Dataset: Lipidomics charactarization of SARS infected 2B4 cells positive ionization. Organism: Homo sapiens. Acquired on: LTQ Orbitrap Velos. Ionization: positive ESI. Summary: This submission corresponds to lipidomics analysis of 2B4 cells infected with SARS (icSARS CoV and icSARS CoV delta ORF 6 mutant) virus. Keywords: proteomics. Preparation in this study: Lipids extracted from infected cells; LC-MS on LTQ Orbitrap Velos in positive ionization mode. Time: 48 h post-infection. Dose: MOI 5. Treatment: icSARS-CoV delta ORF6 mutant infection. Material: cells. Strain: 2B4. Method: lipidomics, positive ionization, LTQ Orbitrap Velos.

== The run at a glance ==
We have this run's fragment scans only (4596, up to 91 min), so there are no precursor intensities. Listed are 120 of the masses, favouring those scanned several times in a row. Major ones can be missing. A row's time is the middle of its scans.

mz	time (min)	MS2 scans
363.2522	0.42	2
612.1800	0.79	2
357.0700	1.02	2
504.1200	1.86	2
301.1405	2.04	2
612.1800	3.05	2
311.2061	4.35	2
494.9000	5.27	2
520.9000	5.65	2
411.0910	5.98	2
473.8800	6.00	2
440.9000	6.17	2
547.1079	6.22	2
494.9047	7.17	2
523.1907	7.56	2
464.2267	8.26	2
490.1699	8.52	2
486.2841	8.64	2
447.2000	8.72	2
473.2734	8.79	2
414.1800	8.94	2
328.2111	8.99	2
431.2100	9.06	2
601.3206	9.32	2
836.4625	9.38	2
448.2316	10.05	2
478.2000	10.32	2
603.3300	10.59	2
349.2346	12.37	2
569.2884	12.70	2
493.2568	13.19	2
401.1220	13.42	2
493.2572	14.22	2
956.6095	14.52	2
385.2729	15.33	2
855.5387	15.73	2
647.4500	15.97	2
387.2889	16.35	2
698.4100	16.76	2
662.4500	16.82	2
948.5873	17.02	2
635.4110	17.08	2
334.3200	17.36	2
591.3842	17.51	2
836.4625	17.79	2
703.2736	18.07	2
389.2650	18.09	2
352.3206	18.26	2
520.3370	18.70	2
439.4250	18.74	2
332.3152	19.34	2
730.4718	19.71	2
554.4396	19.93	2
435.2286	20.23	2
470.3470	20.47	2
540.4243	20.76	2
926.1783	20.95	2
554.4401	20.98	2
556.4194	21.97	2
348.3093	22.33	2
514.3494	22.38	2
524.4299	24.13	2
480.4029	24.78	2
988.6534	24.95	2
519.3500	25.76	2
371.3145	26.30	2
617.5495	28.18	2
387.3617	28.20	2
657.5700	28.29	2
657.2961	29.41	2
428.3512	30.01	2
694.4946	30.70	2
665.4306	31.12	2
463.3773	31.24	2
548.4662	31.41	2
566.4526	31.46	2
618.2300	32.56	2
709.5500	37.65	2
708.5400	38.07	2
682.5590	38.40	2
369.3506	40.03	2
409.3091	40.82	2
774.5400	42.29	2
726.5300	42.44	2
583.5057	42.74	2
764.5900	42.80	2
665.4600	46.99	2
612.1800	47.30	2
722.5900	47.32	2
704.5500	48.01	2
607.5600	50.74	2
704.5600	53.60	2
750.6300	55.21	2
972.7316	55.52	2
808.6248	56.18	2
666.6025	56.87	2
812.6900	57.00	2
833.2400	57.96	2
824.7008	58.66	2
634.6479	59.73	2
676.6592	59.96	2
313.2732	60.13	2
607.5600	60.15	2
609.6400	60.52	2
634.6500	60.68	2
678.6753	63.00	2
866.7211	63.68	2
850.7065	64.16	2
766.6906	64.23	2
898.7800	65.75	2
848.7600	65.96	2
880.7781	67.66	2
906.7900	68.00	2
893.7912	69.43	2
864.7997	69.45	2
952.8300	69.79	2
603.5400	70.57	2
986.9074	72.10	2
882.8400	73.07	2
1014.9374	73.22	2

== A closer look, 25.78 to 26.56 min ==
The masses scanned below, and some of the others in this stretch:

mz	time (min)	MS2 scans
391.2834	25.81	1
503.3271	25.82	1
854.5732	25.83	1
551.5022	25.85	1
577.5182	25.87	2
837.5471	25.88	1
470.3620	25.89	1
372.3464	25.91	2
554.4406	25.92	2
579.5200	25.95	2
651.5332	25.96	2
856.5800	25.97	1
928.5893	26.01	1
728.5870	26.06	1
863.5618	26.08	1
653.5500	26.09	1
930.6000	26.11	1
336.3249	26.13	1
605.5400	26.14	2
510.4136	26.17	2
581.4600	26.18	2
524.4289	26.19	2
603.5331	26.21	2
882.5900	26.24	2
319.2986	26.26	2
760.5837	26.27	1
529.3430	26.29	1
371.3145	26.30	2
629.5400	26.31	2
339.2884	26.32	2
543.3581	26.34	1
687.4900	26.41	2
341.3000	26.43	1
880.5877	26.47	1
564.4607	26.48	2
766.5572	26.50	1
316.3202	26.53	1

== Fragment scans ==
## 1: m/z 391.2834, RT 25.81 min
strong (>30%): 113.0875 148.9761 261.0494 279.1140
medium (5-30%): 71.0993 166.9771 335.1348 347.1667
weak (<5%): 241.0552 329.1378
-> Ion formula probably C24H39O4+. A better scan would help confirm this. Much of the strong signal is not assigned to this ion.

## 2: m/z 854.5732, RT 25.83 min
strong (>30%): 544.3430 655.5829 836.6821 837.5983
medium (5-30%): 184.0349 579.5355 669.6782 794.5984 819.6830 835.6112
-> Ion formula probably C43H85NO13P+.

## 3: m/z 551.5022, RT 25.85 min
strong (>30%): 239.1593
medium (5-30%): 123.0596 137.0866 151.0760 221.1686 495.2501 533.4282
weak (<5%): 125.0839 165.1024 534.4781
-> Ion formula C35H67O4+; adduct and structure open. A better scan would help confirm this.

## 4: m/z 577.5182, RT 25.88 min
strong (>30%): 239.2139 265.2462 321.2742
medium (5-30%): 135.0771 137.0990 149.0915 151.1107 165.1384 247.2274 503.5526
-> Ion formula C37H69O4+; adduct and structure open. A better scan would help confirm this. Much of the strong signal is not assigned to this ion.

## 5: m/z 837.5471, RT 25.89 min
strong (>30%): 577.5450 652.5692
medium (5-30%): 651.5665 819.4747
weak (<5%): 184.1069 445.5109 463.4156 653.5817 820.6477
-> Ion formula probably C43H82O13P+. Another ion of the same compound would help confirm this.

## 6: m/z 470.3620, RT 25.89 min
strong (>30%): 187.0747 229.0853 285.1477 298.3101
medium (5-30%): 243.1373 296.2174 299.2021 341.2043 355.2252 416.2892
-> Ion formula C30H48NO3+; adduct and structure open.
Peak assignments: 187.0747 C12H11O2+ | 229.0853 C14H13O3+ | 243.1373 C16H19O2+ | 285.1477 C18H21O3+ loss of C12H27N | 298.3101 C19H40NO+ loss of C11H8O2 | 355.2252 C23H31O3+ loss of C7H17N

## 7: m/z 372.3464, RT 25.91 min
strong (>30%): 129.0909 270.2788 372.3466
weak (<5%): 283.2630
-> Ion formula probably C22H46NO3+.
Peak assignments: 129.0909 C7H13O2+ | 270.2788 C17H36NO+ loss of C5H10O2 | 372.3466 C22H46NO3+ (precursor)

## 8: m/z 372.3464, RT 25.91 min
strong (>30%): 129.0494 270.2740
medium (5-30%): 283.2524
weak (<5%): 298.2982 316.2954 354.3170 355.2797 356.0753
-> Ion formula C22H46NO3+; adduct and structure open. A better scan would help confirm this. Much of the strong signal is not assigned to this ion.

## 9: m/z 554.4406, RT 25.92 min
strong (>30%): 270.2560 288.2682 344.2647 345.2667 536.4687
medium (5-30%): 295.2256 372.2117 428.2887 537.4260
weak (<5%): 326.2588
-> Ion formula probably C32H60NO6+. A better scan would help confirm this.

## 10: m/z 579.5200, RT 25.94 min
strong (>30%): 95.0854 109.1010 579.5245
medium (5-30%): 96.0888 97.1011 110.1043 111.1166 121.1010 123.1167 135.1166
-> Fragments with one fitting formula: 135.1166 C10H15+, 123.1167 C9H15+, 121.1010 C9H13+, 111.1166 C8H15+, 109.1010 C8H13+, 97.1011 C7H13+, 95.0854 C7H11+.

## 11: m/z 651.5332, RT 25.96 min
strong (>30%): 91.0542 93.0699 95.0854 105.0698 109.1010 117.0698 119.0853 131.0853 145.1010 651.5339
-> C43H71O4+; most likely C43H72O5 as [M+H-H2O]+. No structure assigned. Likely class: Glycerolipids.
Peak assignments: 91.0542 C7H7+ | 93.0699 C7H9+ | 95.0854 C7H11+ | 105.0698 C8H9+ | 109.1010 C8H13+ | 117.0698 C9H9+ | 119.0853 C9H11+ | 131.0853 C10H11+ | 145.1010 C11H13+ | 651.5339 C43H71O4+ (precursor)

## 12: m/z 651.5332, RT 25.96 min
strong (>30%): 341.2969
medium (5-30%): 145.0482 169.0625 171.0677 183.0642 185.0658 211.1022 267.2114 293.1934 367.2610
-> Ion formula C43H71O4+; adduct and structure open. A better scan would help confirm this. Much of the strong signal is not assigned to this ion.

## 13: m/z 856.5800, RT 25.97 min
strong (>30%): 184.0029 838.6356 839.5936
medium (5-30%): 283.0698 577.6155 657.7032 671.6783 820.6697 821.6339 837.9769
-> Ion formula probably C50H83NO8P+. A better scan would help confirm this. Much of the strong signal is not assigned to this ion.

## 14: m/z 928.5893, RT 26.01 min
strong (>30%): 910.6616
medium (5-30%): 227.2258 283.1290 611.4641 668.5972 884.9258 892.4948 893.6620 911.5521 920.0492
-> Ion formula probably C49H87NO13P+. A better scan would help confirm this.

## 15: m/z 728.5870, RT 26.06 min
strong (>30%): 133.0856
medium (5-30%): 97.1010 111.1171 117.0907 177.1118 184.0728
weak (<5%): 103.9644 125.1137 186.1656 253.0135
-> [M+NH4]+ of C38H78O11; a weak lead is CCCCCCCCCCCCCCCCCCOCCOCCOCCOCCOCCOCCOCCOCCOCCOCCO or something close to it.
Peak assignments: 97.1010 C7H13+ | 111.1171 C8H15+ | 117.0907 C6H13O2+

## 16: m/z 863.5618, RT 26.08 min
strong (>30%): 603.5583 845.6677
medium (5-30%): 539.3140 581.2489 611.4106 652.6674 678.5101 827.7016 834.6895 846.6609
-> Ion formula probably C45H84O13P+. A better scan would help confirm this. Much of the strong signal is not assigned to this ion.

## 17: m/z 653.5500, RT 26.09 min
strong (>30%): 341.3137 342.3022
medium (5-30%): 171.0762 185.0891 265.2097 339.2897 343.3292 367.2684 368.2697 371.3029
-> Ion formula C43H73O4+; adduct and structure open. A better scan would help confirm this. Much of the strong signal is not assigned to this ion.

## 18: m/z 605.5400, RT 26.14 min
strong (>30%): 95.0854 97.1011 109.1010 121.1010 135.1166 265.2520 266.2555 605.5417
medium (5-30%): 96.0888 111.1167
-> Ion formula probably C39H71O4+.

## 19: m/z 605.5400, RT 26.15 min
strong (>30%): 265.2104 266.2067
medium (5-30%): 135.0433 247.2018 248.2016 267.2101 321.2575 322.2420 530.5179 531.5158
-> Ion formula probably C39H71O4+. The selected precursor is its M+2 isotope peak.

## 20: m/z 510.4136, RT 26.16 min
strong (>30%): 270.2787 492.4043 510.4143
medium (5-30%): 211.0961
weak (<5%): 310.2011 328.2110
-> Ion formula C30H56NO5+; adduct and structure open.
Peak assignments: 211.0961 C11H15O4+ | 270.2787 C17H36NO+ | 310.2011 C17H28NO4+ | 492.4043 C30H54NO4+ loss of H2O | 510.4143 C30H56NO5+ (precursor)

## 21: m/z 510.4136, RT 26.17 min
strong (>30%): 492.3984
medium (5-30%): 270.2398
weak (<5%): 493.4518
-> Ion formula probably C30H56NO5+.

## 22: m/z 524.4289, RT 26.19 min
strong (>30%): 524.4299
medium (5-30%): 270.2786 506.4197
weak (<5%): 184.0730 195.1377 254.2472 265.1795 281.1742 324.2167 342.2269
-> Ion formula probably C31H58NO5+.
Peak assignments: 195.1377 C12H19O2+ | 254.2472 C16H32NO+ | 265.1795 C16H25O3+ | 270.2786 C17H36NO+ | 281.1742 C16H25O4+ | 324.2167 C18H30NO4+ | 342.2269 C18H32NO5+ loss of C13H26 | 506.4197 C31H56NO4+ loss of H2O | 524.4299 C31H58NO5+ (precursor)

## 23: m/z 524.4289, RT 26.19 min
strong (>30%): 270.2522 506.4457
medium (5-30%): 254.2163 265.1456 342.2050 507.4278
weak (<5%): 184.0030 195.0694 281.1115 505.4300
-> Ion formula probably C31H58NO5+. A better scan would help confirm this. Much of the strong signal is not assigned to this ion.

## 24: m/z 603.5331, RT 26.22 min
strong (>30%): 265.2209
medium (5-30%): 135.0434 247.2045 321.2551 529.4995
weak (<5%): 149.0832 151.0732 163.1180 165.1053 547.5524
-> Ion formula probably C39H71O4+. A better scan would help confirm this.

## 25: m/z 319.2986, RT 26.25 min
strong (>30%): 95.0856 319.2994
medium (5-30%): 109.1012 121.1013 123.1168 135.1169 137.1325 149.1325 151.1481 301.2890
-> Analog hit: FA 18:2 | [M+H-H2O]+ | delta +56.0626 | +C4H8. That gives C22H39O+. Most simply C4H8 more (longer chain), position undetermined. Treat the relationship as a lead only.
Peak assignments: 95.0856 C7H11+ | 109.1012 C8H13+ | 121.1013 C9H13+ loss of C13H26O | 123.1168 C9H15+ loss of C13H24O | 135.1169 C10H15+ loss of C12H24O | 137.1325 C10H17+ loss of C12H22O | 149.1325 C11H17+ loss of C11H22O | 151.1481 C11H19+ loss of C11H20O | 301.2890 C22H37+ loss of H2O | 319.2994 C22H39O+ (precursor)

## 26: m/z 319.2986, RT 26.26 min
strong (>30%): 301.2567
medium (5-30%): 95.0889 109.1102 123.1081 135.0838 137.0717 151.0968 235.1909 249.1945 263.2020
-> Ion formula C22H39O+; adduct and structure open. A better scan would help confirm this. Much of the strong signal is not assigned to this ion.

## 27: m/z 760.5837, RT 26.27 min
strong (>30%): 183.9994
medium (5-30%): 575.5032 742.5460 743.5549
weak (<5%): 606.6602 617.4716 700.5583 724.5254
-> Ion formula probably C42H83NO8P+. A better scan would help confirm this.
Peak assignments: 183.9994 C3H7NO6P+ | 575.5032 C37H67O4+ | 742.5460 C42H79O8P+• | 743.5549 C42H80O8P+ loss of NH3

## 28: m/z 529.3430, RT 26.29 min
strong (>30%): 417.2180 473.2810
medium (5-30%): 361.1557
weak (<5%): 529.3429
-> Ion formula probably C32H50O4P+.
Peak assignments: 361.1557 C20H26O4P+ loss of C12H24 | 417.2180 C24H34O4P+ loss of C8H16 | 473.2810 C28H42O4P+ loss of C4H8 | 529.3429 C32H50O4P+ (precursor)

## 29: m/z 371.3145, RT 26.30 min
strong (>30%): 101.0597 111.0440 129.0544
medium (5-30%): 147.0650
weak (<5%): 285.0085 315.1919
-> Likely Di(2-ethylhexyl) adipate, CCCCC(CC)COC(=O)CCCCC(=O)OCC(CC)CCCC (C22H42O4, [M+H]+).
Candidates for C22H42O4 [M+H]+, with the chance of each: Di(2-ethylhexyl) adipate, CCCCC(CC)COC(=O)CCCCC(=O)OCC(CC)CCCC (76%) | Dioctyl adipate, CCCCCCCCOC(=O)CCCCC(=O)OCCCCCCCC (7%) | not listed (17%)
Peak assignments: 101.0597 C5H9O2+ | 111.0440 C6H7O2+ | 129.0544 C6H9O3+ | 147.0650 C6H11O4+

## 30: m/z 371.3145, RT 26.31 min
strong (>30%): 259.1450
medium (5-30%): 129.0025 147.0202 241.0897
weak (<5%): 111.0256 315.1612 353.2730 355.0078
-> Ion formula C22H43O4+; adduct and structure open. A better scan would help confirm this. Much of the strong signal is not assigned to this ion.

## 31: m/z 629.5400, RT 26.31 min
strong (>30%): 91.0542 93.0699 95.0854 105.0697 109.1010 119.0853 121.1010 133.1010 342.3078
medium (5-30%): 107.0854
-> Fragments with one fitting formula: 133.1010 C10H13+, 121.1010 C9H13+, 119.0853 C9H11+, 109.1010 C8H13+, 107.0854 C8H11+, 105.0697 C8H9+, 95.0854 C7H11+, 93.0699 C7H9+, 91.0542 C7H7+. Often a marker: 91.0542 (benzyl or tropylium); isomers are possible.

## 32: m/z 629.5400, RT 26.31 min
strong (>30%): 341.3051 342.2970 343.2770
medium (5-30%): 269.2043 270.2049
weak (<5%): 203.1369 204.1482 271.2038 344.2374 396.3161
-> Ion formula probably C41H71O4+. The selected precursor is its M+2 isotope peak.

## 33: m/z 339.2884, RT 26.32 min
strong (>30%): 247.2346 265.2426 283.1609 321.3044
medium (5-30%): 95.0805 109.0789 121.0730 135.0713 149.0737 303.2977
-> Ion formula C21H39O3+; adduct and structure open. A better scan would help confirm this. Much of the strong signal is not assigned to this ion.

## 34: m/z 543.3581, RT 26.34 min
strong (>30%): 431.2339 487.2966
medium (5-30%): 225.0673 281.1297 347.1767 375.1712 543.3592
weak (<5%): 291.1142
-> C33H52O4P+; most likely C33H51O4P as [M+H]+. No structure assigned.
Peak assignments: 225.0673 C11H14O3P+ | 281.1297 C15H22O3P+ | 347.1767 C20H28O3P+ loss of C13H24O | 375.1712 C21H28O4P+ loss of C12H24 | 431.2339 C25H36O4P+ loss of C8H16 | 487.2966 C29H44O4P+ loss of C4H8 | 543.3592 C33H52O4P+ (precursor)

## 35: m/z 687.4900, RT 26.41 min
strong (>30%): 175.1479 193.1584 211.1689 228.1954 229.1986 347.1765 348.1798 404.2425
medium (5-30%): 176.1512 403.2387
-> Unknown.

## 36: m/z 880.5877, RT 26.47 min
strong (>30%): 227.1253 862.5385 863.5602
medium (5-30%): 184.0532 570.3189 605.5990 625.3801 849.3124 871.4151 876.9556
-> Precursor loses NH3 to 863.5602.

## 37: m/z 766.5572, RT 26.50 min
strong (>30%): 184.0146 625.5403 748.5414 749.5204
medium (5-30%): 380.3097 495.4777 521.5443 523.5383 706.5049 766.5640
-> Ion formula probably C40H81NO10P+. A better scan would help confirm this.

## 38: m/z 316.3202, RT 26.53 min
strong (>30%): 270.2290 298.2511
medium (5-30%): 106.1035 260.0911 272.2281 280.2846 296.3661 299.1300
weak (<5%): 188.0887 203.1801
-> Ion formula probably C19H42NO2+. Much of the strong signal is not assigned to this ion.

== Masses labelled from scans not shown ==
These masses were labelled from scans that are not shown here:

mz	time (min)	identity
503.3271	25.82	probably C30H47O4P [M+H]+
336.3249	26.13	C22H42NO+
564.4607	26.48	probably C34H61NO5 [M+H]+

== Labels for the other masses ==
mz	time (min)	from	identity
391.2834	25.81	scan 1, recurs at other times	tentatively C24H39O4+ (the spectrum may be mixed) (perhaps background, or a peak's tail)
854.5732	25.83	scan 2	tentatively C43H85NO13P+
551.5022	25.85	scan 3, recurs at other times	probably C35H67O4+ (perhaps background, or a peak's tail)
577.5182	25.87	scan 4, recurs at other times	probably C37H69O4+ (the spectrum may be mixed) (perhaps background, or a peak's tail)
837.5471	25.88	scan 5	tentatively C43H82O13P+
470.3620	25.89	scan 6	C30H48NO3+
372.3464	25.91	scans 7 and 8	tentatively C22H46NO3+
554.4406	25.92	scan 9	tentatively C32H60NO6+
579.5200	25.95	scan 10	no label
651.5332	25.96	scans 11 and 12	probably C43H72O5 [M+H-H2O]+
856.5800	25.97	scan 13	tentatively C50H83NO8P+ (the spectrum may be mixed)
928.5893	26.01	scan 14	tentatively C49H87NO13P+
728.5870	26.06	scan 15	tentatively CCCCCCCCCCCCCCCCCCOCCOCCOCCOCCOCCOCCOCCOCCOCCOCCO or an isomer, C38H78O11 [M+NH4]+, usually a lab contaminant
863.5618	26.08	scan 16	tentatively C45H84O13P+ (the spectrum may be mixed)
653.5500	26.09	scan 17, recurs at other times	probably C43H73O4+ (the spectrum may be mixed) (perhaps background, or a peak's tail)
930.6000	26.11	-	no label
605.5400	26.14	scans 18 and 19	perhaps an isotope peak of C39H71O4+
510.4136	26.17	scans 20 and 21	C30H56NO5+
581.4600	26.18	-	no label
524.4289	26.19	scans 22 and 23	tentatively C31H58NO5+
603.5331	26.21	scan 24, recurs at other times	tentatively C39H71O4+ (perhaps background, or a peak's tail)
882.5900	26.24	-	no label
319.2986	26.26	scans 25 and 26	C22H39O+
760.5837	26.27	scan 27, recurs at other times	tentatively C42H83NO8P+ (perhaps background, or a peak's tail)
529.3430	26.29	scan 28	tentatively C32H50O4P+
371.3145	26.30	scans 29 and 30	likely Di(2-ethylhexyl) adipate, C22H42O4 [M+H]+, usually a lab contaminant
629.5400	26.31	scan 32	perhaps an isotope peak of C41H71O4+
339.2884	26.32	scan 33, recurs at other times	probably C21H39O3+ (the spectrum may be mixed) (perhaps background, or a peak's tail)
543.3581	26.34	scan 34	probably C33H51O4P [M+H]+
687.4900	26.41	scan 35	no label
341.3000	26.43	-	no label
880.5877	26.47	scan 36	no label
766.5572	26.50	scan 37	tentatively C40H81NO10P+
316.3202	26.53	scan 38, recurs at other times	tentatively C19H42NO2+ (the spectrum may be mixed) (perhaps background, or a peak's tail)